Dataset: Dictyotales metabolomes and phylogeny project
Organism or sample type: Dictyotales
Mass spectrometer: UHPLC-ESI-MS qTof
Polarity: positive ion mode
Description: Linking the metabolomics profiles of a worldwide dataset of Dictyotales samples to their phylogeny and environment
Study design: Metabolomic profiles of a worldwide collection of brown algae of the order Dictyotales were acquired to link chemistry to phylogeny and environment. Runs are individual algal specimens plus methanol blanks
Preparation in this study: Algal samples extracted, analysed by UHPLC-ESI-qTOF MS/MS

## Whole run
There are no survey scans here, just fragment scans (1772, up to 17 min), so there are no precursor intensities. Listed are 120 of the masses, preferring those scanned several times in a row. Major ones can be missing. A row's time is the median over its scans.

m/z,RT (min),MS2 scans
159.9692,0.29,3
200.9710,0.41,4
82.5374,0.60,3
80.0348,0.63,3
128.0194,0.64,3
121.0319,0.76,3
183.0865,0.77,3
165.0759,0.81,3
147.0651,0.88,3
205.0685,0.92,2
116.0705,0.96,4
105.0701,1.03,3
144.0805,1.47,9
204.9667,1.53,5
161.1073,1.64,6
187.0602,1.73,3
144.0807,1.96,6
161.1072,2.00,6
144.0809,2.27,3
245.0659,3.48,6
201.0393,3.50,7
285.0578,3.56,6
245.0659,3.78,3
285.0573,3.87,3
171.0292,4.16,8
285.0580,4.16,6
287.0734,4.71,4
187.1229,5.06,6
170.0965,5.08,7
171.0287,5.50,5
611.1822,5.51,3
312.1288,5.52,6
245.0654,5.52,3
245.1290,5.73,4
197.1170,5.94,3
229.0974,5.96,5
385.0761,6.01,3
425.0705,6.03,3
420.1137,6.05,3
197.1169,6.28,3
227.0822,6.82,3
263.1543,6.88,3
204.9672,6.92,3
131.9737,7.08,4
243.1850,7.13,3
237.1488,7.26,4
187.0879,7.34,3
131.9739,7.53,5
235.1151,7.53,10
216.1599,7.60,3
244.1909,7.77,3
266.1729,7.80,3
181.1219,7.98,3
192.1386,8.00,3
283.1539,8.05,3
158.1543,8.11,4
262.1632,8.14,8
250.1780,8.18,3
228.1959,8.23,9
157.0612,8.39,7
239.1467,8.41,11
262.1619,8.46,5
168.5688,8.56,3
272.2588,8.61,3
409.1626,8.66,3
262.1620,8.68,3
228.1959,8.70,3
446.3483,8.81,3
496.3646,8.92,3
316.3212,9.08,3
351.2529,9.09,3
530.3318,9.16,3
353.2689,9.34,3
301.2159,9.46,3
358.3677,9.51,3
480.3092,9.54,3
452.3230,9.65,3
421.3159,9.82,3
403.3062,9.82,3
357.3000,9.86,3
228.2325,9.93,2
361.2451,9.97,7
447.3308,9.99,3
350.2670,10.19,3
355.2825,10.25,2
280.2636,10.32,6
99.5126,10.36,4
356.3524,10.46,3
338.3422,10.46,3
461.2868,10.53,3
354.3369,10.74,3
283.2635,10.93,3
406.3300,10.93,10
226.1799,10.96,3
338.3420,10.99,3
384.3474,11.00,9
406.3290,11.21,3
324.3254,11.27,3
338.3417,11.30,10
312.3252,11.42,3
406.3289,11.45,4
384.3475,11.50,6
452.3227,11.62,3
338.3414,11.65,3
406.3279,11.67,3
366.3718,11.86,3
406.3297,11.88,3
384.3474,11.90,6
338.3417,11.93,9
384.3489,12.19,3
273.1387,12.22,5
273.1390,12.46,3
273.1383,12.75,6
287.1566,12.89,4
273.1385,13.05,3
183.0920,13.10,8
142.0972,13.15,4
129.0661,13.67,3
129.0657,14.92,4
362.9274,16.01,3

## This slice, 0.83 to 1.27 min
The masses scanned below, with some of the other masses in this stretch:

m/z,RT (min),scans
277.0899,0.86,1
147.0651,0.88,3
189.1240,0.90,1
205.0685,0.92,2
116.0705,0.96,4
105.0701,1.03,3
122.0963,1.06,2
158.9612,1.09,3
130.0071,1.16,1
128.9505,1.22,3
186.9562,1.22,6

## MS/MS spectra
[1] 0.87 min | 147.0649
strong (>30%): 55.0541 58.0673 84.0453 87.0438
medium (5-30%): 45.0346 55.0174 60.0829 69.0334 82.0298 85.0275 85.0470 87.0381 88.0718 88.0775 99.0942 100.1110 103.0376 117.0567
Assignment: The ion is C6H11O4+. Much of the strong signal is not assigned to this ion.

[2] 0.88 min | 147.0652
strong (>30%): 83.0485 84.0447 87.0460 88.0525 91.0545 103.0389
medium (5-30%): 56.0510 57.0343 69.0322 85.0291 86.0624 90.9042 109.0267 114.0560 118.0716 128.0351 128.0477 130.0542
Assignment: The ion is C6H11O4+. Much of the strong signal is not assigned to this ion.

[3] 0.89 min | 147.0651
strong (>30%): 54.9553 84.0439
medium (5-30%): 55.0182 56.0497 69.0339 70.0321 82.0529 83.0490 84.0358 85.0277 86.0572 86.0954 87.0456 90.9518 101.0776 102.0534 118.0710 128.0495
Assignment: Mass differences fit CH2O2 + H2O to 83.0490. By mass alone: 85.0277 C4H5O2+, 84.0439 C4H6NO+, 69.0339 C4H5O+, 56.0497 C3H6N+, 55.0182 C3H3O+. Formula: undetermined. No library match.

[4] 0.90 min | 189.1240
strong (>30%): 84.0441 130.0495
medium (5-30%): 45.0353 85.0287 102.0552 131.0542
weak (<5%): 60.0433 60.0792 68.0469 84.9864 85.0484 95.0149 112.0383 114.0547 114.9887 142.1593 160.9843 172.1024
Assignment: Best ion formula, uncertain: C8H17N2O3+. The call may need more than this one scan.
Assigned peaks:
130.0495: C5H8NO3+ loss of C3H9N
114.0547: C5H8NO2+ loss of C3H9NO
102.0552: C4H8NO2+ loss of C4H9NO
85.0287: C4H5O2+ loss of C4H12N2O
84.0441: C4H6NO+ loss of C4H11NO2
Possible structures for C8H16N2O3 [M]+ (probability):
DIBOA tetrahexose, C[N+](C)(C)C(CCC(N)=O)C(=O)[O-] 20%
none of these 80%

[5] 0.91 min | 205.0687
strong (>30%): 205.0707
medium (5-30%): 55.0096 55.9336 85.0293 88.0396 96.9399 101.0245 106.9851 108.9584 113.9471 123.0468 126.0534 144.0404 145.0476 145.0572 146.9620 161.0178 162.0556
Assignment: Mass differences fit C2H4O2 to 145.0476. By mass alone: 88.0396 C3H6NO2+. Formula: undetermined. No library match.

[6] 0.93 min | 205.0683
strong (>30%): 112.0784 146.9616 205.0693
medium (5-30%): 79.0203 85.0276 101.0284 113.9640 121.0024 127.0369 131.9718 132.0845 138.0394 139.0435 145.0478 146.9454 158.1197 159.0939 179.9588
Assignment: Best ion formula, uncertain: C6H14NaO6+. A better scan would help confirm this. Much of the strong signal is not assigned to this ion.

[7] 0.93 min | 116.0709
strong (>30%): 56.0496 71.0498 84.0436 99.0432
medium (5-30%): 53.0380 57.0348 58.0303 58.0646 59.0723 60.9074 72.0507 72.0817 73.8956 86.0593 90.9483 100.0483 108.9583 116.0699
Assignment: C5H10NO2+; most likely C5H9NO2 as [M+H]+. No structure assigned.
Assigned peaks:
116.0699: C5H10NO2+ (precursor)
99.0432: C5H7O2+ loss of NH3
86.0593: C4H8NO+ loss of CH2O
84.0436: C4H6NO+ loss of CH4O
72.0817: C4H10N+ loss of CO2
71.0498: C4H7O+ loss of CH3NO
58.0646: C3H8N+ loss of C2H2O2
56.0496: C3H6N+ loss of C2H4O2
53.0380: C4H5+ loss of CH5NO2
Possible structures for C5H9NO2 [M+H]+ (probability):
2-methoxy-3,4-dihydro-2H-pyrrol-5-ol, COC1CCC(O)=N1 5%
methyl (E)-4-aminobut-2-enoate, COC(=O)C=CCN 5%
none of these 90%

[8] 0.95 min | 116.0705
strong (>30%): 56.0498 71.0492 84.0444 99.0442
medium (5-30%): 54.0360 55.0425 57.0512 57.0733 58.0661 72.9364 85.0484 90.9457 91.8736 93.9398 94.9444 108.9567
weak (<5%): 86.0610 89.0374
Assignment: C5H10NO2+; most likely C5H9NO2 as [M+H]+. No structure assigned. A better scan would help confirm this.
Assigned peaks:
99.0442: C5H7O2+ loss of NH3
86.0610: C4H8NO+ loss of CH2O
84.0444: C4H6NO+ loss of CH4O
71.0492: C4H7O+ loss of CH3NO
58.0661: C3H8N+ loss of C2H2O2
56.0498: C3H6N+ loss of C2H4O2

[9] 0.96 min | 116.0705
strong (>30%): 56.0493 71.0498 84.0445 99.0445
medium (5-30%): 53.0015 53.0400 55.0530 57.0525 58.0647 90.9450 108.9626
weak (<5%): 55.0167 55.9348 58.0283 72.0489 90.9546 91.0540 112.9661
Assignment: C5H10NO2+; most likely C5H9NO2 as [M+H]+. No structure assigned.
Assigned peaks:
99.0445: C5H7O2+ loss of NH3
84.0445: C4H6NO+ loss of CH4O
71.0498: C4H7O+ loss of CH3NO
58.0647: C3H8N+ loss of C2H2O2
56.0493: C3H6N+ loss of C2H4O2
53.0015: C3HO+
Possible structures for C5H9NO2 [M+H]+ (probability):
2-methoxy-3,4-dihydro-2H-pyrrol-5-ol, COC1CCC(O)=N1 5%
methyl (E)-4-aminobut-2-enoate, COC(=O)C=CCN 5%
none of these 90%

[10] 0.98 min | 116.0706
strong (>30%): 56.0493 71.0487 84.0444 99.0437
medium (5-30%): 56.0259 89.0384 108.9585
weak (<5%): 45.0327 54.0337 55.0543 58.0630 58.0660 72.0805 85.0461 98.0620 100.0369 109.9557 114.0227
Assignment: The ion is C5H10NO2+.
Assigned peaks:
99.0437: C5H7O2+ loss of NH3
84.0444: C4H6NO+ loss of CH4O
71.0487: C4H7O+ loss of CH3NO
58.0660: C3H8N+ loss of C2H2O2
56.0493: C3H6N+ loss of C2H4O2
55.0543: C4H7+ loss of CH3NO2
45.0327: C2H5O+ loss of C3H5NO

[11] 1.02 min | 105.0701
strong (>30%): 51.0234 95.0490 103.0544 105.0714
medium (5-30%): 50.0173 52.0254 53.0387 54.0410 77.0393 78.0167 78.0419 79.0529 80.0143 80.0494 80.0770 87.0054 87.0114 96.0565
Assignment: The ion is C8H9+. A better scan would help confirm this.

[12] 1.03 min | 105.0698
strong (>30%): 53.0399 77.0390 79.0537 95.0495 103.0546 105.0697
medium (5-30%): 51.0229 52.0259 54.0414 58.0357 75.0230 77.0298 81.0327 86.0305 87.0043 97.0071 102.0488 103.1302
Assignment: The ion is C8H9+. A better scan would help confirm this.

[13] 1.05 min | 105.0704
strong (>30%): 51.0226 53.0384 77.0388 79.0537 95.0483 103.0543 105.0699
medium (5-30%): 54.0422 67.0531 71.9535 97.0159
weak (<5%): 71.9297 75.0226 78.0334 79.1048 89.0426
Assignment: The ion is C8H9+.
Assigned peaks:
105.0699: C8H9+ (precursor)
79.0537: C6H7+ loss of C2H2
77.0388: C6H5+ loss of C2H4
53.0384: C4H5+ loss of C4H4
51.0226: C4H3+ loss of C4H6

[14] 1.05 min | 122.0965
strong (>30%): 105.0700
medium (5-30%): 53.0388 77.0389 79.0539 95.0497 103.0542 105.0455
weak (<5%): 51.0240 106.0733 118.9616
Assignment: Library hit: Phenethylamine; C8H11N; [M+H]+; NCCc1ccccc1. Belongs to Benzene and substituted derivatives.
Assigned peaks:
105.0700: C8H9+ loss of NH3
79.0539: C6H7+ loss of C2H5N
77.0389: C6H5+ phenyl
53.0388: C4H5+ loss of C4H7N

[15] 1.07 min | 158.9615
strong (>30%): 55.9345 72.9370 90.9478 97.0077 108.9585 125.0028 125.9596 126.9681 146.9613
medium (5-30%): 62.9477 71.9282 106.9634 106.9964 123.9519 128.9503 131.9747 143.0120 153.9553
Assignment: Likely salt cluster ion.

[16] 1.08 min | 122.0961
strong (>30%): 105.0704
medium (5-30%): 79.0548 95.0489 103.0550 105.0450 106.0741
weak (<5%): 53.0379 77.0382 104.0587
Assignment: Neutral formula C8H11N ([M+H]+); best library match Phenethylamine, SMILES c1cccc(CCN)c1. (Benzenoids / Benzene and substituted derivatives).
Assigned peaks:
105.0704: C8H9+ loss of NH3
79.0548: C6H7+ loss of C2H5N
77.0382: C6H5+ phenyl
53.0379: C4H5+ loss of C4H7N

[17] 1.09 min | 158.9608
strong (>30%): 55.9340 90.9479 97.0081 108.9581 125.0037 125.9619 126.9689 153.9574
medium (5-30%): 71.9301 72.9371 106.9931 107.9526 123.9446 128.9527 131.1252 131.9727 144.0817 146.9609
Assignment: Likely inorganic or metal-containing ion.

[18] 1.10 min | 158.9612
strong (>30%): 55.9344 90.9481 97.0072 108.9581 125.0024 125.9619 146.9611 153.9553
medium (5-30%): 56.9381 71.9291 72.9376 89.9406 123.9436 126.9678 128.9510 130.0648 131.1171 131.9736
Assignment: Likely inorganic or metal-containing ion.

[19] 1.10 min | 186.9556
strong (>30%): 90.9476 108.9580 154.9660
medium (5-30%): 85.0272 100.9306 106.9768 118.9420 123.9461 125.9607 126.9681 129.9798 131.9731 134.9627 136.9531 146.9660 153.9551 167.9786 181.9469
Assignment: Likely inorganic or metal-containing ion.

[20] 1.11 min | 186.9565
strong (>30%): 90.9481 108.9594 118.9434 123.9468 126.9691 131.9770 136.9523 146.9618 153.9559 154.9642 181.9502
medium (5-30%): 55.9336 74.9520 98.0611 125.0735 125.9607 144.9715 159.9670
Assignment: Likely inorganic or metal-containing ion.

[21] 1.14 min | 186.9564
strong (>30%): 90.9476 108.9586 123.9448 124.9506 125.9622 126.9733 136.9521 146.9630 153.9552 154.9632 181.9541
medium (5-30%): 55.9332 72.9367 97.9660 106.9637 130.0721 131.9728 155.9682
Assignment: Likely inorganic or metal-containing ion.

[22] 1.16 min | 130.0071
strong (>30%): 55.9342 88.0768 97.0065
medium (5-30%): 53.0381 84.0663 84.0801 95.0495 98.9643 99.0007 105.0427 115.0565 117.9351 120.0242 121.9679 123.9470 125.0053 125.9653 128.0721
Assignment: Mass differences fit CH5N to 98.9643. By mass alone: 53.0381 C4H5+. Formula: undetermined. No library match.

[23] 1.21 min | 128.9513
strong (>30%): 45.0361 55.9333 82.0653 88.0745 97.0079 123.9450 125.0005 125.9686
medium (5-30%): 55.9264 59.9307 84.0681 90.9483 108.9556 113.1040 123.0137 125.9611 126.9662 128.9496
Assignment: Formula: undetermined. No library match.

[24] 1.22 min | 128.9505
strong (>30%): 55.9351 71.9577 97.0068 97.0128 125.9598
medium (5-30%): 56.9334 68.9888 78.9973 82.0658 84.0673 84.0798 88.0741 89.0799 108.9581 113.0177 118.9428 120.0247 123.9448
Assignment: Best ion formula, uncertain: C2H3Cl2O2+. Much of the strong signal is not assigned to this ion.

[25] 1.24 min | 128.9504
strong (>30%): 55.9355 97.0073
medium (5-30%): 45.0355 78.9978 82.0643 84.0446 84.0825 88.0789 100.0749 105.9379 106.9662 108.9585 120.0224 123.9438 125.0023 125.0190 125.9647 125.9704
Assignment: Formula: undetermined. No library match.

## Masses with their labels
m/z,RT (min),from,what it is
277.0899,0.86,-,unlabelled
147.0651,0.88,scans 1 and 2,probably C6H11O4+ (the spectrum may be mixed)
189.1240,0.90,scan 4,tentatively C8H17N2O3+
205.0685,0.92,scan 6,tentatively C6H14NaO6+ (the spectrum may be mixed)
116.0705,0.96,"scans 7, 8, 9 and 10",probably C5H9NO2 [M+H]+
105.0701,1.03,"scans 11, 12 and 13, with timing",probably [M+H-NH3]+ of the molecule that gives 122.0963 (putatively Phenethylamine)
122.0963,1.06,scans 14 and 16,"putatively Phenethylamine, C8H11N [M+H]+"
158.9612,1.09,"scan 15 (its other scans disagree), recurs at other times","probably a salt cluster ion (perhaps background, or a peak's tail)"
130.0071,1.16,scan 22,unlabelled
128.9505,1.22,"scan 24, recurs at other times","tentatively C2H3Cl2O2+ (the spectrum may be mixed) (perhaps background, or a peak's tail)"
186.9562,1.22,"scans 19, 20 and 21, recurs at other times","probably an inorganic or metal-containing ion (perhaps background, or a peak's tail)"

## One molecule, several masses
- At 1.06 min, 2 masses probably come from one molecule, putatively Phenethylamine (C8H11N): 122.0963 [M+H]+ and 105.0701 [M+H-NH3]+.